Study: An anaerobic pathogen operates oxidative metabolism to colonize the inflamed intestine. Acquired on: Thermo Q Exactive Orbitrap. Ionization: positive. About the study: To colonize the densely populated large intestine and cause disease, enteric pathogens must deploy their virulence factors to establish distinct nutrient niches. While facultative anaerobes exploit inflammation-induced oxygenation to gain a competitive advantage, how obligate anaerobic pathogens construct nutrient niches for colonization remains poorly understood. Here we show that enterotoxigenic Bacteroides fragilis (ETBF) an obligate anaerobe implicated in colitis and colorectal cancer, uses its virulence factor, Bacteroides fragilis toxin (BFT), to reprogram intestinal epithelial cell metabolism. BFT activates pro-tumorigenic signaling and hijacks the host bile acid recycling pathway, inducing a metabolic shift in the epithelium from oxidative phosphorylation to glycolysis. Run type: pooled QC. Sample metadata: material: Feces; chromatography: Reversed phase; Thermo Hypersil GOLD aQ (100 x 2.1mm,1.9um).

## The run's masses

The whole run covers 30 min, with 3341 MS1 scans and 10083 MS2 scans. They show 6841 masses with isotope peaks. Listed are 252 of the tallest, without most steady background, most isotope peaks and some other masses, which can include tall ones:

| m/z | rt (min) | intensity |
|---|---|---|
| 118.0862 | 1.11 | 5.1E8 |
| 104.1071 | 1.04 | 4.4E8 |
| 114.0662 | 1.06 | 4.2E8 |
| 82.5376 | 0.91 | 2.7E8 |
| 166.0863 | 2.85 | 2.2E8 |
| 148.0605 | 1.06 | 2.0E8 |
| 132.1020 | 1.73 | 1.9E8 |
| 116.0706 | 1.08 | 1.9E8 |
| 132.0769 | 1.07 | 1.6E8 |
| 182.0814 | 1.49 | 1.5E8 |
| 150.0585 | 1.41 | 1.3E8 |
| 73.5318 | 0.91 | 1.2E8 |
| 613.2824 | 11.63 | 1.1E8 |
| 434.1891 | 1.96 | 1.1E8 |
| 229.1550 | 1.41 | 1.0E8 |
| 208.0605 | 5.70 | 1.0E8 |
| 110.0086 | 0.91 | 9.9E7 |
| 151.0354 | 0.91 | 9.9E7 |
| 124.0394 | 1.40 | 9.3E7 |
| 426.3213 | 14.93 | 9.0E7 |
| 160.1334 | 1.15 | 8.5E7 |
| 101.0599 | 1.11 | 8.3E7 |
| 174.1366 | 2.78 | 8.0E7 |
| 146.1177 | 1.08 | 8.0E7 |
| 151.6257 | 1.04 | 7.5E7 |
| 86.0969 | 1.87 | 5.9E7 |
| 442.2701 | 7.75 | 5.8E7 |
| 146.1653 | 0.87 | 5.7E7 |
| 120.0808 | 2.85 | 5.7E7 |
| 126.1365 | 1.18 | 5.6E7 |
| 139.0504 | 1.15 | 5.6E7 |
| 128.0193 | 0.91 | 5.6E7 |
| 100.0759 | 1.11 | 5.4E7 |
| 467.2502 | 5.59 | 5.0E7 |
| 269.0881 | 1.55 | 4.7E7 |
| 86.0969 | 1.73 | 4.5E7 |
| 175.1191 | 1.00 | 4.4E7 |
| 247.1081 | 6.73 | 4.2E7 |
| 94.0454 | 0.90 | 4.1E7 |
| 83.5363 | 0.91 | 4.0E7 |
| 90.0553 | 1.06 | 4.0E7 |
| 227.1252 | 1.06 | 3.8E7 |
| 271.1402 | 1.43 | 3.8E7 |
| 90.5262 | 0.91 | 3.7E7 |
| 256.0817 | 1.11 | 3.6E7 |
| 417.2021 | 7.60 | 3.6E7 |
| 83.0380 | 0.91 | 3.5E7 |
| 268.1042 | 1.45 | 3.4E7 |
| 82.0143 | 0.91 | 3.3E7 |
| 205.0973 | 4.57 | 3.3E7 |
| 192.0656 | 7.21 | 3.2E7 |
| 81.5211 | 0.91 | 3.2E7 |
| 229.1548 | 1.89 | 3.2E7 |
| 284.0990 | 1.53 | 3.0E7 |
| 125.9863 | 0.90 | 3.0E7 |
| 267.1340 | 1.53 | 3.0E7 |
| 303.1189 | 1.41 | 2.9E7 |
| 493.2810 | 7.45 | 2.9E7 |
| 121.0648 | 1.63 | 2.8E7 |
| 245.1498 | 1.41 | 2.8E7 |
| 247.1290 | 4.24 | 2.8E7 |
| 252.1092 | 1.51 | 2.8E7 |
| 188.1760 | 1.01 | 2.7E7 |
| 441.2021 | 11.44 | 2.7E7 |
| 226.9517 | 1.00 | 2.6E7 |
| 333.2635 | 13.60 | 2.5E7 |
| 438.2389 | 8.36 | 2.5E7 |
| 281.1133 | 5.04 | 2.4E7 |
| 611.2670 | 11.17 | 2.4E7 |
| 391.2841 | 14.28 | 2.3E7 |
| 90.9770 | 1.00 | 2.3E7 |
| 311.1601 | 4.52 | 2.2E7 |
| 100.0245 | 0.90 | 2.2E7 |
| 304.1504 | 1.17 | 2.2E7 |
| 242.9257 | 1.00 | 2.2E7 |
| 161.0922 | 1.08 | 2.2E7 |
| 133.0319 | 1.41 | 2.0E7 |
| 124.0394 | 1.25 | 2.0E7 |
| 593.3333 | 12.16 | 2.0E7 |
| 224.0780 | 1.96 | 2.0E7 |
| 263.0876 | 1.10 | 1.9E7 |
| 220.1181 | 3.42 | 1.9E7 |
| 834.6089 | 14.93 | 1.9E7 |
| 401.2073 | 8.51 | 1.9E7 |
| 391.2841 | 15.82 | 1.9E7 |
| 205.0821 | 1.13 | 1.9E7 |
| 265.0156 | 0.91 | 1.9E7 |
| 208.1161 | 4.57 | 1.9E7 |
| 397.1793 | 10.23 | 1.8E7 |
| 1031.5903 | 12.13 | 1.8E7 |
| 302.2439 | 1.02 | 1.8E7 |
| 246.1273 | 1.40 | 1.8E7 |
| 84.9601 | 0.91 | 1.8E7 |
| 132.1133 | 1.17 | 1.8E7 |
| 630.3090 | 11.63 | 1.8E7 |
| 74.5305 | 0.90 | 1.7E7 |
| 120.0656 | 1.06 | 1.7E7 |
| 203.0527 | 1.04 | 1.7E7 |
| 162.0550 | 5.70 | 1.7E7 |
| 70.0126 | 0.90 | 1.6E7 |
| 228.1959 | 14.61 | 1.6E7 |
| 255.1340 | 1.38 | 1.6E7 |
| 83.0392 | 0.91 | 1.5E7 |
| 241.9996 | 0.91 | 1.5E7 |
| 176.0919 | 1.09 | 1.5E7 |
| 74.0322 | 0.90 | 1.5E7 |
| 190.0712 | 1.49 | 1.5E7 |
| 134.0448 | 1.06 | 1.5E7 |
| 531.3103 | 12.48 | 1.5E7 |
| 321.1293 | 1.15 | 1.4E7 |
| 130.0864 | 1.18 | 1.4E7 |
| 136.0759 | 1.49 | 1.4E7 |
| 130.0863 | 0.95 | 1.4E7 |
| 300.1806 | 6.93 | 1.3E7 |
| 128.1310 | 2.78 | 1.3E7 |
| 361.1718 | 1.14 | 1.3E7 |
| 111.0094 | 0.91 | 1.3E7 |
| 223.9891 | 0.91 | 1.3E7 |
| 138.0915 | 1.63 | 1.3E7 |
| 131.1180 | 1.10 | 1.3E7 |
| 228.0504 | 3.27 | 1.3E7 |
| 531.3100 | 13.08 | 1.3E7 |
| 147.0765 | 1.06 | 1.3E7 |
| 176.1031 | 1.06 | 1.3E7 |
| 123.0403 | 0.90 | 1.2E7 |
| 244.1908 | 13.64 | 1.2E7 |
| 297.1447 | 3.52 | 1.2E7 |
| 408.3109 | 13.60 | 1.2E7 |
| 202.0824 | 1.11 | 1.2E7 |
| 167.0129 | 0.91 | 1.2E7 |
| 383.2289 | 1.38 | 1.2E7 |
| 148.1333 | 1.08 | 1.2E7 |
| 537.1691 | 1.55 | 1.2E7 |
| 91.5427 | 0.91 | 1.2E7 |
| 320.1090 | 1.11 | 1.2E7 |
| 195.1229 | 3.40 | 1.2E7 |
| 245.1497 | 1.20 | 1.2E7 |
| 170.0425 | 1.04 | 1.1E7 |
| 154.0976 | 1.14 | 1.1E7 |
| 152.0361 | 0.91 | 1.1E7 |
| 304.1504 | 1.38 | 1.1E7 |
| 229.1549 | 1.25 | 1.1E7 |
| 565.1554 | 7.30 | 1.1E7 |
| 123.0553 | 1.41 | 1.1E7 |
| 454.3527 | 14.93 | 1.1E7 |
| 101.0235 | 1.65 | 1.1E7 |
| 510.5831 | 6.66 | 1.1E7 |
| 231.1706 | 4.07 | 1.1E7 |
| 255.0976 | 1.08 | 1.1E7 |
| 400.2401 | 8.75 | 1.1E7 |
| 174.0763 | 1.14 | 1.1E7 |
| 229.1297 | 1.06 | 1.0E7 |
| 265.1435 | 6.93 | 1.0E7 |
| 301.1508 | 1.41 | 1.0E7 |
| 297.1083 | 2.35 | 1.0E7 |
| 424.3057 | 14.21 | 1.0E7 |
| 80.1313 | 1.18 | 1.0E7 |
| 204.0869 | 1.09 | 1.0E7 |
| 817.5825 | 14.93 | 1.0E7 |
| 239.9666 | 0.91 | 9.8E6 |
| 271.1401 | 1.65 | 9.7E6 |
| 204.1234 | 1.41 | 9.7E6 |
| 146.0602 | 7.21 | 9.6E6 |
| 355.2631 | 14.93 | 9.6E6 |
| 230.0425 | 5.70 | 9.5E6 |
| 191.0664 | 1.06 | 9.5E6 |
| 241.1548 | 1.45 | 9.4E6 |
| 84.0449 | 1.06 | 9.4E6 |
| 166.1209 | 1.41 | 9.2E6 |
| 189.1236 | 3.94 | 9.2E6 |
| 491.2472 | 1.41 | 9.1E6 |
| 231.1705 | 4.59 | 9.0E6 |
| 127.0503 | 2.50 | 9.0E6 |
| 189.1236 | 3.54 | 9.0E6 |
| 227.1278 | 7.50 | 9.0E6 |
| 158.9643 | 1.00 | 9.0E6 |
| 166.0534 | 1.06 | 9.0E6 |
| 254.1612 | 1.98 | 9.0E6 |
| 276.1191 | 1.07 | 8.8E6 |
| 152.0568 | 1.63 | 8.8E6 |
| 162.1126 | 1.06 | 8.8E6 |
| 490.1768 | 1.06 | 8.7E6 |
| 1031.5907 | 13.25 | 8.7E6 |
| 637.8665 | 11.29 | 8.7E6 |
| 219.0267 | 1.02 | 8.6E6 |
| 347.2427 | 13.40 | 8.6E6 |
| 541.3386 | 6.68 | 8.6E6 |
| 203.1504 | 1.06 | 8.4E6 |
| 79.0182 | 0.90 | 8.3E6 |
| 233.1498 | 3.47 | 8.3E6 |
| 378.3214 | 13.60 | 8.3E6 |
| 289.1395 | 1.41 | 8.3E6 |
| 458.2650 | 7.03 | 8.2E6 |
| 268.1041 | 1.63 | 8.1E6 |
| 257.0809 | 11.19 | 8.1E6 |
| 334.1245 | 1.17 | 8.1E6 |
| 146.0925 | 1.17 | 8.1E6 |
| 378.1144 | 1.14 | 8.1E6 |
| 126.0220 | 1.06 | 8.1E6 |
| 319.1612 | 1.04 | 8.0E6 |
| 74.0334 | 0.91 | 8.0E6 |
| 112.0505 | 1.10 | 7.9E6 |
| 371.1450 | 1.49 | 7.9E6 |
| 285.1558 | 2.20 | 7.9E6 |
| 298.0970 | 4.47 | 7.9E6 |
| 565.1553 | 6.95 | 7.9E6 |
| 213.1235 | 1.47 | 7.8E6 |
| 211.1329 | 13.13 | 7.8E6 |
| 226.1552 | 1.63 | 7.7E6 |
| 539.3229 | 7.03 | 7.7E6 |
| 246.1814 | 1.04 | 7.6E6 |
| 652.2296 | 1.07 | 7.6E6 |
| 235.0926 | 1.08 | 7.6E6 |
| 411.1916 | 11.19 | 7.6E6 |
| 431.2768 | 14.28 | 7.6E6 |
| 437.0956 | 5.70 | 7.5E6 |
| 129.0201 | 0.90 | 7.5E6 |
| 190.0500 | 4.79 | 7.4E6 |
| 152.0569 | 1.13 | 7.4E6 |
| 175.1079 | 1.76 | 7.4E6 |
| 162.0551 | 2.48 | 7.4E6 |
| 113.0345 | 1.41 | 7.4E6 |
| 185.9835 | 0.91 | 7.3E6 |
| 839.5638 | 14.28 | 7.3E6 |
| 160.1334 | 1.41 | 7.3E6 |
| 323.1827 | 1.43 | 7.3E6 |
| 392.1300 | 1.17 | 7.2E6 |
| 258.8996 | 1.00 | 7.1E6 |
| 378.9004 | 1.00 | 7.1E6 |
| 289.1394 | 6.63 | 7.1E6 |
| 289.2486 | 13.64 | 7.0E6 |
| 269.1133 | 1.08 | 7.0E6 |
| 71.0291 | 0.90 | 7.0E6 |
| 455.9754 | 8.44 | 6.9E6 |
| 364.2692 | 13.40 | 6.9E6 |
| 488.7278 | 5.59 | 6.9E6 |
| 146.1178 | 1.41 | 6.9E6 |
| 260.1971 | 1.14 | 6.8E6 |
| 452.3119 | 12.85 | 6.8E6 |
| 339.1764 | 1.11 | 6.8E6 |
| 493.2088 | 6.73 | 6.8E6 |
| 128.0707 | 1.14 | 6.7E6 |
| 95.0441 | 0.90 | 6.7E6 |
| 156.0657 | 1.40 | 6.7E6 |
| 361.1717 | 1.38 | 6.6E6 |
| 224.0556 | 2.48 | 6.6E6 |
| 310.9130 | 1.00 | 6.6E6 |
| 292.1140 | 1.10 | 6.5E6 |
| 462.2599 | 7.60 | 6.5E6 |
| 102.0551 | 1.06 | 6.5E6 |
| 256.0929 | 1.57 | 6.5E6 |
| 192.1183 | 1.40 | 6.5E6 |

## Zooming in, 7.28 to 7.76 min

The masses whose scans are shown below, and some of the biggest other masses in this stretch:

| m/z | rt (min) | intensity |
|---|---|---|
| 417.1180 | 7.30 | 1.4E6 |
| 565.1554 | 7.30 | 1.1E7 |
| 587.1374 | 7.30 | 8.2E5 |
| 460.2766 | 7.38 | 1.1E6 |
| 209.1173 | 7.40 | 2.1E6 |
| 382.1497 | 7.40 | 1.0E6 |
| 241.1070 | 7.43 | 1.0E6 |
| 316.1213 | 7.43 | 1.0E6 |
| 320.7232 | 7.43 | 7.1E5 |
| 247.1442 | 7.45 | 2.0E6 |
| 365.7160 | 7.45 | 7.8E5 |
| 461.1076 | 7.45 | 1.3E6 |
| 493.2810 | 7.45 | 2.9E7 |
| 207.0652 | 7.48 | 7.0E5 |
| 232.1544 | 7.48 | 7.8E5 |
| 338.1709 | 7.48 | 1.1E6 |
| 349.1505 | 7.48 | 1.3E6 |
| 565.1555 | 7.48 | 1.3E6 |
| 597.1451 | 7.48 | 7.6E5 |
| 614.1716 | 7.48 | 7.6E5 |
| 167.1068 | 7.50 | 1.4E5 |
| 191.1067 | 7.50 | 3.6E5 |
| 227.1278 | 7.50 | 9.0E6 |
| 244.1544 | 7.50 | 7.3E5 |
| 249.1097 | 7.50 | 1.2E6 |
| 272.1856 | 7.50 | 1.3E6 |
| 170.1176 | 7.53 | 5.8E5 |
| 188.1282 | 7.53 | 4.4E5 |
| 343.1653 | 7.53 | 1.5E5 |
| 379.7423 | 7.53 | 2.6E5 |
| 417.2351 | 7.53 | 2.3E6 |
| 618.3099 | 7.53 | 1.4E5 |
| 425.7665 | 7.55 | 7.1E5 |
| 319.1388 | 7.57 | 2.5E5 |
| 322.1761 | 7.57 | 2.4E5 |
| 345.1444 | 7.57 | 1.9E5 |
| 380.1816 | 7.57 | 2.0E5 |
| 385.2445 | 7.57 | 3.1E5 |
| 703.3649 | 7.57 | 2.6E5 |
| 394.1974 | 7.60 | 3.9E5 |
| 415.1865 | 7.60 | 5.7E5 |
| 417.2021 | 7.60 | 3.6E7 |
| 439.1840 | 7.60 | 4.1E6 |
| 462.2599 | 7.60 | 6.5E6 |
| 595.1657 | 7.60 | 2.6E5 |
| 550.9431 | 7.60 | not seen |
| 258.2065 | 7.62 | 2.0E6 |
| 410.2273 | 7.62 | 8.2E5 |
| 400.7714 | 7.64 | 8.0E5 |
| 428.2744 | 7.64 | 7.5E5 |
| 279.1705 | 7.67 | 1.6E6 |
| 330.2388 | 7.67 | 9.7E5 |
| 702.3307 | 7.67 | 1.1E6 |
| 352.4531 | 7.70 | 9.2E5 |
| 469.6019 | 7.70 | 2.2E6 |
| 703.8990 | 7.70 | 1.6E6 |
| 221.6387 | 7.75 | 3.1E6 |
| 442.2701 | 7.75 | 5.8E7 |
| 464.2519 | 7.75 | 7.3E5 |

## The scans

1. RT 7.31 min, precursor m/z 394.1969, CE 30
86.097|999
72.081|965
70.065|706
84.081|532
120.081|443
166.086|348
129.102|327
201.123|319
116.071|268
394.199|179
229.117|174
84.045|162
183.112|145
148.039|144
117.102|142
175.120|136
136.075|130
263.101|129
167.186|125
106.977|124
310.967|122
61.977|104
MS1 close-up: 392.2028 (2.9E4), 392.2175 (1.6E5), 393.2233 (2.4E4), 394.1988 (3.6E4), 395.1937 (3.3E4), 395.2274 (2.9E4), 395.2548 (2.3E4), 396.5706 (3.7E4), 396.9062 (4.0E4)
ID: Likely formula C19H27N3O6 ([M+H]+, ion C19H28N3O6+). Estimated probability 0.97.
Chance of each structure for C19H27N3O6 [M+H]+:
Leu-Asp-Phe, CC(C)CC(N)C(=O)NC(CC(=O)O)C(=O)NC(Cc1ccccc1)C(=O)O (9%)
Asp-Leu-Phe, CC(C)CC(NC(=O)C(N)CC(=O)O)C(=O)NC(Cc1ccccc1)C(=O)O (5%)
none of these (86%)
Assigned peaks:
70.065 C4H8N+
72.081 C4H10N+
84.045 C4H6NO+
84.081 C5H10N+
86.097 C5H12N+
116.071 C5H10NO2+
117.102 C5H13N2O+
120.081 C8H10N+
129.102 C6H13N2O+
136.075 C8H10NO+
148.039 C8H6NO2+
166.086 C9H12NO2+
183.112 C9H15N2O2+
201.123 C9H17N2O3+ (loss of C10H11NO3)
394.199 precursor

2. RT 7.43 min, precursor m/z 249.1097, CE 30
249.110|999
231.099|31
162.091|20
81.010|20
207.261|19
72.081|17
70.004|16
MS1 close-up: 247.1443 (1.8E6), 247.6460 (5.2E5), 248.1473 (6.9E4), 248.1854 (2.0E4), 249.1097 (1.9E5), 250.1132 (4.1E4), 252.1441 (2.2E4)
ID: Ion formula probably C12H18NaO4+. A better scan would help confirm this.

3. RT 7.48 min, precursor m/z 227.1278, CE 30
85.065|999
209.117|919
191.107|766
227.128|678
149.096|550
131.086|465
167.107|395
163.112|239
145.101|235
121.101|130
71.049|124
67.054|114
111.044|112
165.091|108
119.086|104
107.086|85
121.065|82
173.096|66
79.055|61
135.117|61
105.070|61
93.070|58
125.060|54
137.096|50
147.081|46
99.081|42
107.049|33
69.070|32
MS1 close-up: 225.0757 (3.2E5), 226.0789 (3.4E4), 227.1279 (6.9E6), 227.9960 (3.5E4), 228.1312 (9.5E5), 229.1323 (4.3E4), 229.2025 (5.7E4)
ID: Elutes with scan 2, and the two masses fit one molecule, C12H18O4, as [M+Na]+ there and [M+H]+ here. Formula C12H18O4, ion [M+H]+. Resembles 12-hydroxyjasmonic acid (O=C(O)CC1CCC(=O)C1CC=CCCO) but not peak for peak; possibly an isomer.
Assigned peaks:
67.054 C5H7+ (loss of C7H12O4)
71.049 C4H7O+ (loss of C8H12O3)
79.055 C6H7+ (loss of C6H12O4)
85.065 C5H9O+ (loss of C7H10O3)
93.070 C7H9+ (loss of C5H10O4)
105.070 C8H9+ (loss of C4H10O4)
111.044 C6H7O2+ (loss of C6H12O2)
119.086 C9H11+ (loss of C3H8O4)
125.060 C7H9O2+ (loss of C5H10O2)
131.086 C10H11+
137.096 C9H13O+ (loss of C3H6O3)
145.101 C11H13+
147.081 C10H11O+
149.096 C10H13O+ (loss of C2H6O3)
163.112 C11H15O+ (loss of CH2O2 + H2O)
165.091 C10H13O2+ (loss of C2H6O2)
167.107 C10H15O2+ (loss of C2H4O2)
173.096 C12H13O+ (loss of 3 H2O)
191.107 C12H15O2+ (loss of 2 H2O)
209.117 C12H17O3+ (loss of H2O)
227.128 precursor

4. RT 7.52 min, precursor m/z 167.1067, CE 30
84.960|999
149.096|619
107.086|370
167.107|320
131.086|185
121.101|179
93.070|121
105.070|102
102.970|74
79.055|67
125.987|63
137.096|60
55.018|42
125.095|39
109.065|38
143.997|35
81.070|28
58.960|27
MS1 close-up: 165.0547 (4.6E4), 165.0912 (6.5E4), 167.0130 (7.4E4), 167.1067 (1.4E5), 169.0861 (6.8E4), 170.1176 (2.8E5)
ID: The ion is C10H15O2+. May be an in-source fragment. Estimated probability 1.00.
Assigned peaks:
55.018 C3H3O+ (loss of C7H12O)
79.055 C6H7+ (loss of C4H8O2)
93.070 C7H9+ (loss of C3H6O2)
105.070 C8H9+ (loss of C2H6O2)
107.086 C8H11+ (loss of C2H4O2)
121.101 C9H13+ (loss of CH2O2)
131.086 C10H11+ (loss of 2 H2O)
137.096 C9H13O+ (loss of CH2O)
149.096 C10H13O+ (loss of H2O)
167.107 precursor

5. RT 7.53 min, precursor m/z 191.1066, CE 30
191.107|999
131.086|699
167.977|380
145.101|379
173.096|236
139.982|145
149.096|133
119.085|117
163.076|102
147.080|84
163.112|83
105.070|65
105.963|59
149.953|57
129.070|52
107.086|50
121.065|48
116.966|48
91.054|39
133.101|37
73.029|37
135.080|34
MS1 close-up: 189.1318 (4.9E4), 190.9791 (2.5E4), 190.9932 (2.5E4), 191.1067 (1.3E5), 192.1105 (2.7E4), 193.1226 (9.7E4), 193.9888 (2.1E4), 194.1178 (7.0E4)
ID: Elutes with scan 3, and together they fit one molecule, C12H18O4, as [M+H]+ there and [M+H-2H2O]+ here. That would make the ion C12H15O2+.
Assigned peaks:
73.029 C3H5O2+ (loss of C9H10)
91.054 C7H7+ (loss of C5H8O2)
105.070 C8H9+ (loss of C4H6O2)
107.086 C8H11+ (loss of C4H4O2)
119.085 C9H11+ (loss of C3H4O2)
121.065 C8H9O+ (loss of C4H6O)
129.070 C10H9+ (loss of C2H6O2)
131.086 C10H11+ (loss of C2H4O2)
133.101 C10H13+ (loss of C2H2O2)
135.080 C9H11O+ (loss of C3H4O)
145.101 C11H13+ (loss of CH2O2)
147.080 C10H11O+ (loss of C2H4O)
149.096 C10H13O+ (loss of C2H2O)
163.076 C10H11O2+ (loss of C2H4)
163.112 C11H15O+ (loss of CO)
173.096 C12H13O+ (loss of H2O)
191.107 precursor

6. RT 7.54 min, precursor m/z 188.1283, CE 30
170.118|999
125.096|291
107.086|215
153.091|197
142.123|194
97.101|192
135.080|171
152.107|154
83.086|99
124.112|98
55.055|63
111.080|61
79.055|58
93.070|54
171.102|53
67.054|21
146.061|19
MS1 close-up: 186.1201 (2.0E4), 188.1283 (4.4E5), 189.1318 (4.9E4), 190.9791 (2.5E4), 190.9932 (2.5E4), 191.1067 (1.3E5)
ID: Tentatively 9-amino-9-oxononanoic acid, NC(=O)CCCCCCCC(=O)O (C9H17NO3, [M+H]+). Estimated probability 0.53. Likely class: Fatty Acyls.
Chance of each structure for C9H17NO3 [M+H]+:
9-amino-9-oxononanoic acid, NC(=O)CCCCCCCC(=O)O (53%)
8-amino-7-oxononanoic acid, CC(N)C(=O)CCCCCC(=O)O (7%)
8-amino-2-methyl-8-oxooctanoic acid, CC(CCCCCC(N)=O)C(=O)O (5%)
none of these (35%)
Assigned peaks:
55.055 C4H7+ (loss of C5H11NO3)
79.055 C6H7+
83.086 C6H11+ (loss of C3H7NO3)
93.070 C7H9+
97.101 C7H13+ (loss of C2H5NO3)
107.086 C8H11+
111.080 C7H11O+ (loss of C2H7NO2)
124.112 C8H14N+ (loss of CH2O2 + H2O)
125.096 C8H13O+ (loss of CH5NO2)
135.080 C9H11O+ (loss of 2 H2O + NH3)
142.123 C8H16NO+ (loss of CH2O2)
152.107 C9H14NO+ (loss of 2 H2O)
153.091 C9H13O2+ (loss of H2O + NH3)
170.118 C9H16NO2+ (loss of H2O)
171.102 C9H15O3+ (loss of NH3)

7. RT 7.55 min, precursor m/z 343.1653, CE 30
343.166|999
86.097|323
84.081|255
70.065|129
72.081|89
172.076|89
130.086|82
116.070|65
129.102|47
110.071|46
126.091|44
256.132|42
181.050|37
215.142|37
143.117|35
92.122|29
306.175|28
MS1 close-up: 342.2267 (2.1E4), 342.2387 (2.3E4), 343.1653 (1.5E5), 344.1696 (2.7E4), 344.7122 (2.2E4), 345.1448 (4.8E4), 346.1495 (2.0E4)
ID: The ion is C19H23N2O4+. Estimated probability 0.99.
Assigned peaks:
70.065 C4H8N+
72.081 C4H10N+
84.081 C5H10N+
86.097 C5H12N+
116.070 C5H10NO2+
126.091 C7H12NO+
129.102 C6H13N2O+
130.086 C6H12NO2+
143.117 C7H15N2O+
172.076 C11H10NO+ (loss of C8H13NO3)
181.050 C9H9O4+ (loss of C10H14N2)
343.166 precursor

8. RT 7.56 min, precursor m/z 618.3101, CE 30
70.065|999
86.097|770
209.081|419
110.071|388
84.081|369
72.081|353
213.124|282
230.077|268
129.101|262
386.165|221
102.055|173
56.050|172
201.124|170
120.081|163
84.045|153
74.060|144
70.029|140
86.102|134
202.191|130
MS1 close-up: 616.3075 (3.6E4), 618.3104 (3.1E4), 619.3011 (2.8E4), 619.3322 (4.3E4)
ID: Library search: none. No formula scored well. Fragments with one fitting formula: 120.081 C8H10N+, 102.055 C4H8NO2+, 86.097 C5H12N+, 84.081 C5H10N+, 84.045 C4H6NO+, 72.081 C4H10N+, 70.065 C4H8N+, 70.029 C3H4NO+, 56.050 C3H6N+. Commonly read as 120.081 (phenylalanine immonium), 86.097 (leucine or isoleucine immonium), 84.081 (lysine or pipecolate immonium), though other structures fit.

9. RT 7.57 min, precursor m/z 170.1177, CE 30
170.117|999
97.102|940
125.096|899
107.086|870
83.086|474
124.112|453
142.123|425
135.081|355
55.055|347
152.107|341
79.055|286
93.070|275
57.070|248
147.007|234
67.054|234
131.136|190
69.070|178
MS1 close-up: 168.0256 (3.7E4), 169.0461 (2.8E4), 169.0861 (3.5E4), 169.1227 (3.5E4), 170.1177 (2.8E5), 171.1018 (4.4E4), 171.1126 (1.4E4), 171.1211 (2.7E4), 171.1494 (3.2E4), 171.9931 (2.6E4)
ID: Appears at about the same time as scan 6, and together they fit one molecule, C9H17NO3, as [M+H]+ there and [M+H-H2O]+ here. So this ion is probably C9H16NO2+.
Assigned peaks:
55.055 C4H7+ (loss of C5H9NO2)
57.070 C4H9+ (loss of C5H7NO2)
67.054 C5H7+ (loss of C4H9NO2)
69.070 C5H9+ (loss of C4H7NO2)
79.055 C6H7+ (loss of C3H9NO2)
83.086 C6H11+ (loss of C3H5NO2)
93.070 C7H9+ (loss of C2H7NO2)
97.102 C7H13+ (loss of C2H3NO2)
107.086 C8H11+ (loss of CH5NO2)
124.112 C8H14N+ (loss of CH2O2)
125.096 C8H13O+ (loss of CH3NO)
135.081 C9H11O+ (loss of H2O + NH3)
142.123 C8H16NO+ (loss of CO)
152.107 C9H14NO+ (loss of H2O)
170.117 precursor

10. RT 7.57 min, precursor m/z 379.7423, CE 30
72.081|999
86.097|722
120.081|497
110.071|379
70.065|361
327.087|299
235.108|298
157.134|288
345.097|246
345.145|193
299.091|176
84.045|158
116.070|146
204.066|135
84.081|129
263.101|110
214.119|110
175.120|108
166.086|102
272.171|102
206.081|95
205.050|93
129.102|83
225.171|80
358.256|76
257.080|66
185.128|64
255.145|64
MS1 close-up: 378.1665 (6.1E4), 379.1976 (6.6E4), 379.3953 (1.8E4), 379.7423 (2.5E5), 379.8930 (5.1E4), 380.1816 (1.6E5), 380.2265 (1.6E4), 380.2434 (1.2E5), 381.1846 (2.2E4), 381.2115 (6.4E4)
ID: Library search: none. No formula scored well. Fragments with one fitting formula: 157.134 C8H17N2O+, 129.102 C6H13N2O+, 120.081 C8H10N+, 116.070 C5H10NO2+, 110.071 C5H8N3+, 86.097 C5H12N+, 84.081 C5H10N+, 84.045 C4H6NO+, 72.081 C4H10N+, 70.065 C4H8N+. Commonly read as 120.081 (phenylalanine immonium), 110.071 (histidine immonium), 86.097 (leucine or isoleucine immonium), though other structures fit. The spectrum may be mixed.

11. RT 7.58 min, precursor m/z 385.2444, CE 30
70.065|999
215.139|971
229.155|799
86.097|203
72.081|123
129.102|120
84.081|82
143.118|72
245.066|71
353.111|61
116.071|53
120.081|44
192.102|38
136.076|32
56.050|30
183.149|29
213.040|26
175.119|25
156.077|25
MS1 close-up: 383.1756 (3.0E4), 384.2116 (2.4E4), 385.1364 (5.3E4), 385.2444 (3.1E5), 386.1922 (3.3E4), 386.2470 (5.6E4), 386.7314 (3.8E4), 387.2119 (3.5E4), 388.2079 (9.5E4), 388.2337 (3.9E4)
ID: Likely formula C18H32N4O5 ([M+H]+, ion C18H33N4O5+). Estimated probability 0.98.
Chance of each structure for C18H32N4O5 [M+H]+:
CC(C)CC(NC(=O)C1CCCN1C(=O)CNC(=O)C(N)C(C)C)C(=O)O (in silico) (4%)
CCC(C)C(NC(=O)C1CCCN1C(=O)CNC(=O)C(N)C(C)C)C(=O)O (in silico) (4%)
CCC(C)C(NC(=O)C1CCCN1C(=O)C(NC(=O)CN)C(C)C)C(=O)O (in silico) (3%)
none of these (89%)
Assigned peaks:
70.065 C4H8N+
72.081 C4H10N+
84.081 C5H10N+
86.097 C5H12N+
116.071 C5H10NO2+
120.081 C8H10N+
129.102 C6H13N2O+
143.118 C7H15N2O+
215.139 C10H19N2O3+ (loss of C8H14N2O2)
229.155 C11H21N2O3+ (loss of C7H12N2O2)

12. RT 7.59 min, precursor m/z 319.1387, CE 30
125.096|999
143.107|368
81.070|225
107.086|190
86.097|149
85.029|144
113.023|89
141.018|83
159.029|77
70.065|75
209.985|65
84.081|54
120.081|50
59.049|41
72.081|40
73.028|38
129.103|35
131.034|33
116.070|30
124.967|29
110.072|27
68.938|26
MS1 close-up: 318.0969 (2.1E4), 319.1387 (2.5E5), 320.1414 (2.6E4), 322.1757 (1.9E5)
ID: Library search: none. No formula scored well. Neutral losses: C6H8O6 to 143.107. Fragments with one fitting formula: 159.029 C6H7O5+, 143.107 C8H15O2+, 141.018 C6H5O4+, 125.096 C8H13O+, 113.023 C5H5O3+, 107.086 C8H11+, 85.029 C4H5O2+, 84.081 C5H10N+, 81.070 C6H9+, 70.065 C4H8N+.

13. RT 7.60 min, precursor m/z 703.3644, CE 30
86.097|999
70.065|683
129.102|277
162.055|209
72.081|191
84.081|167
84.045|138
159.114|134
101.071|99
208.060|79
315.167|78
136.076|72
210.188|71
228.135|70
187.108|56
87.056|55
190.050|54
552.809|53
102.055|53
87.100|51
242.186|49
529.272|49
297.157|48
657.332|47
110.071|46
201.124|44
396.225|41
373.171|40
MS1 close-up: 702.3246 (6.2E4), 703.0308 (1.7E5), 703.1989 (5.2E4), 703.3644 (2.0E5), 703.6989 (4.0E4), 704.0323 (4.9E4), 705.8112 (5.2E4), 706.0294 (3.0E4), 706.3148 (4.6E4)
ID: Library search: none. No formula scored well. Fragments with one fitting formula: 136.076 C8H10NO+, 129.102 C6H13N2O+, 102.055 C4H8NO2+, 101.071 C4H9N2O+, 87.056 C3H7N2O+, 86.097 C5H12N+, 84.045 C4H6NO+, 72.081 C4H10N+, 70.065 C4H8N+. Commonly read as 86.097 (leucine or isoleucine immonium), 70.065 (proline immonium), though other structures fit. The spectrum may be mixed.

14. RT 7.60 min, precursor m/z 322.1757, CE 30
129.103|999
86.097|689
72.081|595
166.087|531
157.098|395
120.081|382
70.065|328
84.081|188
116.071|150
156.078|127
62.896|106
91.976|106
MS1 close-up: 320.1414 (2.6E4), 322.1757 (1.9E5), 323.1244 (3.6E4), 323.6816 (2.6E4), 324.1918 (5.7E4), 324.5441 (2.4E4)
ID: [M+H]+ of C16H23N3O4; a weak lead is Val-Gly-Phe, CC(C)C(N)C(=O)NCC(=O)NC(Cc1ccccc1)C(=O)O or something close to it. Estimated probability 0.66.
Assigned peaks:
70.065 C4H8N+
72.081 C4H10N+
84.081 C5H10N+
86.097 C5H12N+
116.071 C5H10NO2+
120.081 C8H10N+
129.103 C6H13N2O+ (loss of C10H11NO3)
156.078 C6H10N3O2+ (loss of C10H14O2)
157.098 C7H13N2O2+ (loss of C9H11NO2)
166.087 C9H12NO2+ (loss of C7H12N2O2)

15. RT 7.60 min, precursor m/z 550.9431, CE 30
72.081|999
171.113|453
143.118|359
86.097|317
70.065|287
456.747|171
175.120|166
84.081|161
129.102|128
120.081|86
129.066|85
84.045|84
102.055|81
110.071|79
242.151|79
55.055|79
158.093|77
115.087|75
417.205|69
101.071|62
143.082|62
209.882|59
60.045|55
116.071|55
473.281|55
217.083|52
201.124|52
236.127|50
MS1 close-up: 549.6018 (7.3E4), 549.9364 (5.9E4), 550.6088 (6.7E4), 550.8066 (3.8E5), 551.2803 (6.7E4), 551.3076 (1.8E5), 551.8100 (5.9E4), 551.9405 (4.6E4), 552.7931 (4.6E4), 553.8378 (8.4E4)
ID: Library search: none. No formula scored well. Fragments with one fitting formula: 171.113 C8H15N2O2+, 158.093 C6H12N3O2+, 143.118 C7H15N2O+, 143.082 C6H11N2O2+, 129.102 C6H13N2O+, 129.066 C5H9N2O2+, 120.081 C8H10N+, 116.071 C5H10NO2+, 115.087 C5H11N2O+, 110.071 C5H8N3+, 102.055 C4H8NO2+, 101.071 C4H9N2O+, 86.097 C5H12N+, 84.081 C5H10N+, 84.045 C4H6NO+, 72.081 C4H10N+, 70.065 C4H8N+, 60.045 C2H6NO+, 55.055 C4H7+. Commonly read as 86.097 (leucine or isoleucine immonium), 84.081 (lysine or pipecolate immonium), 70.065 (proline immonium), though other structures fit.

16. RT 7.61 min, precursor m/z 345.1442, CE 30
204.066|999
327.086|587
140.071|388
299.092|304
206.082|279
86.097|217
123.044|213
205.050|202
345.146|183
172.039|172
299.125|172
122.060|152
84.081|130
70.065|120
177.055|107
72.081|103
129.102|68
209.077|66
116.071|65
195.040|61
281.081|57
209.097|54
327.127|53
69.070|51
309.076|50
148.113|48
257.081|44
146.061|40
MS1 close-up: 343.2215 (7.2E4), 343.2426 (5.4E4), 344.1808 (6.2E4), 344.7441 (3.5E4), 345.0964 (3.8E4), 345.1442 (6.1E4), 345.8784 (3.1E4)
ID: Ion formula probably C18H21N2O5+. This spectrum alone may not be enough to confirm it. Estimated probability 0.68. The spectrum may be mixed.
Chance of each structure for C18H20N2O5 [M+H]+:
Tyr-Tyr, NC(Cc1ccc(O)cc1)C(=O)NC(Cc1ccc(O)cc1)C(=O)O (53%)
none of these (47%)
Assigned peaks:
69.070 C5H9+
70.065 C4H8N+
72.081 C4H10N+
84.081 C5H10N+
86.097 C5H12N+
116.071 C5H10NO2+
122.060 C7H8NO+
123.044 C7H7O2+
129.102 C6H13N2O+
140.071 C7H10NO2+
146.061 C9H8NO+ (loss of C9H13NO4)
148.113 C10H14N+ (loss of C8H7NO5)
172.039 C10H6NO2+ (loss of C8H15NO3)
177.055 C10H9O3+ (loss of C8H12N2O2)
195.040 C8H7N2O4+ (loss of C10H14O)
204.066 C11H10NO3+ (loss of C7H11NO2)
205.050 C11H9O4+ (loss of C7H12N2O)
206.082 C11H12NO3+ (loss of C7H9NO2)
209.097 C15H13O+ (loss of C3H8N2O4)
257.081 C15H13O4+ (loss of C3H8N2O)
281.081 C17H13O4+
299.092 C17H15O5+ (loss of CH6N2)
345.146 precursor

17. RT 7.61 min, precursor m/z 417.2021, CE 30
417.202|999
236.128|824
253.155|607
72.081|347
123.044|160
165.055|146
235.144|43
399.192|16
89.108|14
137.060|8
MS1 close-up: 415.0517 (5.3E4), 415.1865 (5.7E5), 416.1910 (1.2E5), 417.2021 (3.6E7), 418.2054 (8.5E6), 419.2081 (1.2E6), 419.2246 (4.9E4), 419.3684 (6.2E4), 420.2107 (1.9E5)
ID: The ion is C22H29N2O6+. Estimated probability 1.00.
Assigned peaks:
72.081 C4H10N+
123.044 C7H7O2+
165.055 C9H9O3+
235.144 C13H19N2O2+ (loss of C9H10O4)
236.128 C13H18NO3+ (loss of C9H11NO3)
253.155 C13H21N2O3+ (loss of C9H8O3)
417.202 precursor

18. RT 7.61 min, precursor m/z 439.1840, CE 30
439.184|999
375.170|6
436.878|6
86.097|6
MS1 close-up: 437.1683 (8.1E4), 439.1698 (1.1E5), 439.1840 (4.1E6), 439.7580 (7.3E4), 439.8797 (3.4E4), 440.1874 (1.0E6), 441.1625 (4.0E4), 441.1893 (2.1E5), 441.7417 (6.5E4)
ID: Likely formula C22H28N2O6 ([M+Na]+, ion C22H28N2NaO6+). Another ion of the same compound would help confirm this. Estimated probability 0.93.
Assigned peaks:
86.097 C5H12N+
375.170 C21H24N2NaO3+ (loss of CH2O2 + H2O)
439.184 precursor

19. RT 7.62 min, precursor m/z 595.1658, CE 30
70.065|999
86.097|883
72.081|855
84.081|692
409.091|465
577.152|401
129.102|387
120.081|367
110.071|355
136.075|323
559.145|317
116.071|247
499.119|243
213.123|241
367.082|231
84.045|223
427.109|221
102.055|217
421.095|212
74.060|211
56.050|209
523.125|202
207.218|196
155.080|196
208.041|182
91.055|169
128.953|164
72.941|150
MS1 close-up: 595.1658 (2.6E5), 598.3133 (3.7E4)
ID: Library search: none. Candidate ion formulas, none certain: C27H32N4NaO6S2+ 0.13. Neutral losses: 2 H2O to 559.145. Fragments with one fitting formula: 136.075 C8H10NO+, 129.102 C6H13N2O+, 120.081 C8H10N+, 116.071 C5H10NO2+, 102.055 C4H8NO2+, 91.055 C7H7+, 86.097 C5H12N+, 84.081 C5H10N+, 84.045 C4H6NO+, 74.060 C3H8NO+, 72.081 C4H10N+, 70.065 C4H8N+, 56.050 C3H6N+. Commonly read as 136.075 (tyrosine immonium), 120.081 (phenylalanine immonium), 91.055 (benzyl or tropylium), though other structures fit.

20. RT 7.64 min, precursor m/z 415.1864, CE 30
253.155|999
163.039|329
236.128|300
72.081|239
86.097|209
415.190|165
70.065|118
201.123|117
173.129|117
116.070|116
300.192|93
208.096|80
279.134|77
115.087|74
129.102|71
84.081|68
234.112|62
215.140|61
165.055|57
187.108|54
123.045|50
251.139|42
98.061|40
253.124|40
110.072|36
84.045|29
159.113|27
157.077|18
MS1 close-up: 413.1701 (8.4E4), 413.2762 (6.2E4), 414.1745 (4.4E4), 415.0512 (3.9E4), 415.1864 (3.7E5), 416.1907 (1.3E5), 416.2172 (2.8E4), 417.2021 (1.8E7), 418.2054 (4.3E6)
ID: Likely formula C22H26N2O6 ([M+H]+, ion C22H27N2O6+). Estimated probability 0.92.
Chance of each structure for C22H26N2O6 [M+H]+:
O=C(C=Cc1ccc(O)c(O)c1)NCCCCNC(=O)CCc1ccc(O)c(O)c1 (in silico) (22%)
none of these (78%)
Assigned peaks:
70.065 C4H8N+
72.081 C4H10N+
84.081 C5H10N+
86.097 C5H12N+
98.061 C5H8NO+
115.087 C5H11N2O+
116.070 C5H10NO2+
123.045 C7H7O2+
129.102 C6H13N2O+
163.039 C9H7O3+
165.055 C9H9O3+
173.129 C8H17N2O2+
187.108 C8H15N2O3+
201.123 C9H17N2O3+
208.096 C11H14NO3+
215.140 C10H19N2O3+
234.112 C13H16NO3+ (loss of C9H11NO3)
236.128 C13H18NO3+ (loss of C9H9NO3)
251.139 C13H19N2O3+ (loss of C9H8O3)
253.155 C13H21N2O3+ (loss of C9H6O3)
279.134 C14H19N2O4+ (loss of C8H8O2)
415.190 precursor

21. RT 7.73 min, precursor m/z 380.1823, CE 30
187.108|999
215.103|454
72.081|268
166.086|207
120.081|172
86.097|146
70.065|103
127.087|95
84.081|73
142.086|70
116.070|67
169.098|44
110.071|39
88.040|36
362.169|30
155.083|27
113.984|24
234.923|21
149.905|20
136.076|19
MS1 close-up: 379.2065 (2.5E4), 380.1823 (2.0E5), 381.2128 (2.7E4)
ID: [M+H]+ of C18H25N3O6; a weak lead is Asp-Val-Phe, CC(C)C(NC(=O)C(N)CC(=O)O)C(=O)NC(Cc1ccccc1)C(=O)O or something close to it. Estimated probability 0.67.
Assigned peaks:
70.065 C4H8N+
72.081 C4H10N+
84.081 C5H10N+
86.097 C5H12N+
116.070 C5H10NO2+
120.081 C8H10N+
127.087 C6H11N2O+
142.086 C7H12NO2+
166.086 C9H12NO2+
169.098 C8H13N2O2+
187.108 C8H15N2O3+ (loss of C10H11NO3)
215.103 C9H15N2O4+ (loss of C9H11NO2)

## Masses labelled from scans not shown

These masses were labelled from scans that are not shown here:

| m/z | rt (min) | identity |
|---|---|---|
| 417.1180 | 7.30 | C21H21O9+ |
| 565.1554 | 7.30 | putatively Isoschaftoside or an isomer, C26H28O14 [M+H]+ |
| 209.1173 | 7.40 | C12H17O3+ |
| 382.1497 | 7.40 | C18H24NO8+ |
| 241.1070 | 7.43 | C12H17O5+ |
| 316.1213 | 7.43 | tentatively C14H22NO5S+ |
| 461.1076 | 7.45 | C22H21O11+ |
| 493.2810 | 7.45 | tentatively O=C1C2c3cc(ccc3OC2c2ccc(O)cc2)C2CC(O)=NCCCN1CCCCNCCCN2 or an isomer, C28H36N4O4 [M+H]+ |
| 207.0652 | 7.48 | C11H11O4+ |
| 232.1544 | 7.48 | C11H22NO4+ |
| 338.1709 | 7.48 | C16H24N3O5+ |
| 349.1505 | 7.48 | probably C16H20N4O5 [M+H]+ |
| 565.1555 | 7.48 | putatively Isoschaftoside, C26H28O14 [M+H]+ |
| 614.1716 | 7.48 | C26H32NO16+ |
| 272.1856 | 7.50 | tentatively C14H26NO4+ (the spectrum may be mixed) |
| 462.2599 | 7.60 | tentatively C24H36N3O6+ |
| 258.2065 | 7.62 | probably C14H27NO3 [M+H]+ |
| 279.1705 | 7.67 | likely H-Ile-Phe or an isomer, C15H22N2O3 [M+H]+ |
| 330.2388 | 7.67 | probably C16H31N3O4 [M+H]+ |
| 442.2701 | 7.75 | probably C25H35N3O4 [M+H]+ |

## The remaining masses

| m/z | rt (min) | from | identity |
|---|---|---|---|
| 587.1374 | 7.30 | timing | probably [M+Na]+ of the molecule that gives 565.1554 (putatively Isoschaftoside or an isomer) |
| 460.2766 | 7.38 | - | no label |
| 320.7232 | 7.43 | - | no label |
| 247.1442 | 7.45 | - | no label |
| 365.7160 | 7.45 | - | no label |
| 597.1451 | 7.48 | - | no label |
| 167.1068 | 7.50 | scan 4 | C10H15O2+ |
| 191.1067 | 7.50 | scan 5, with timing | probably [M+H-2H2O]+ of the molecule that gives 227.1278 (tentatively 12-hydroxyjasmonic acid or an isomer) |
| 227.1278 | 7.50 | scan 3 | tentatively 12-hydroxyjasmonic acid or an isomer, C12H18O4 [M+H]+ |
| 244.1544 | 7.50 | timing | probably [M+NH4]+ of the molecule that gives 227.1278 (tentatively 12-hydroxyjasmonic acid or an isomer) |
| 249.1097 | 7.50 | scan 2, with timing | probably [M+Na]+ of the molecule that gives 227.1278 (tentatively 12-hydroxyjasmonic acid or an isomer) |
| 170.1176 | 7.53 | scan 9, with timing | probably [M+H-H2O]+ of the molecule that gives 188.1282 (tentatively 9-amino-9-oxononanoic acid) |
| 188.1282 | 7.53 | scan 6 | tentatively 9-amino-9-oxononanoic acid, C9H17NO3 [M+H]+ |
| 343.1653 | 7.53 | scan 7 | C19H23N2O4+ |
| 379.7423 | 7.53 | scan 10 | no label |
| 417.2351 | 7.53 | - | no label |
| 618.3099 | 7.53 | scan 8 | no label |
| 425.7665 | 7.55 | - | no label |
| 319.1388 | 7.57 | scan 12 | no label |
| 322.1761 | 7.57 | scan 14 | tentatively Val-Gly-Phe or an isomer, C16H23N3O4 [M+H]+ |
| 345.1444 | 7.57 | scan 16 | tentatively C18H21N2O5+ (the spectrum may be mixed) |
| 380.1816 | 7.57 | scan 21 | tentatively Asp-Val-Phe or an isomer, C18H25N3O6 [M+H]+ |
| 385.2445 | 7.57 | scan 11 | probably C18H32N4O5 [M+H]+ |
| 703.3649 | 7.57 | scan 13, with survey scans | probably an isotope peak of 703.0307 |
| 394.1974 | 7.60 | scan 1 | probably C19H27N3O6 [M+H]+ |
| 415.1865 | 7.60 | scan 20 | probably C22H26N2O6 [M+H]+ |
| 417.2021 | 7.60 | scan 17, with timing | probably [M+H]+ of the molecule that gives 439.1840 (C22H28N2O6) |
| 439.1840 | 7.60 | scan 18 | probably C22H28N2O6 [M+Na]+ |
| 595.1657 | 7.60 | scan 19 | no label |
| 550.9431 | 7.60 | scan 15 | no label |
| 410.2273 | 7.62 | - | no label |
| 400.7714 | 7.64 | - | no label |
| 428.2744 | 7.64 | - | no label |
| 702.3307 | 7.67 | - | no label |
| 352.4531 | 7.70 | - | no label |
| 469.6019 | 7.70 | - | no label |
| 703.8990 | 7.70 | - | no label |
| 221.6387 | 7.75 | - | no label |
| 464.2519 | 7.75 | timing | probably [M+Na]+ of the molecule that gives 442.2701 (C25H35N3O4) |

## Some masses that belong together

- At 7.30 min, 2 masses probably come from one molecule, putatively Isoschaftoside or an isomer (C26H28O14): 565.1554 [M+H]+ and 587.1374 [M+Na]+.
- At 7.50 min, 4 masses probably come from one molecule, tentatively 12-hydroxyjasmonic acid or an isomer (C12H18O4): 227.1278 [M+H]+, 249.1097 [M+Na]+, 244.1544 [M+NH4]+ and 191.1067 [M+H-2H2O]+.
- At 7.53 min, 2 masses probably come from one molecule, tentatively 9-amino-9-oxononanoic acid (C9H17NO3): 188.1282 [M+H]+ and 170.1176 [M+H-H2O]+.
- At 7.60 min, 2 masses probably come from one molecule, C22H28N2O6: 439.1840 [M+Na]+ and 417.2021 [M+H]+.
- At 7.75 min, 2 masses probably come from one molecule, C25H35N3O4: 442.2701 [M+H]+ and 464.2519 [M+Na]+.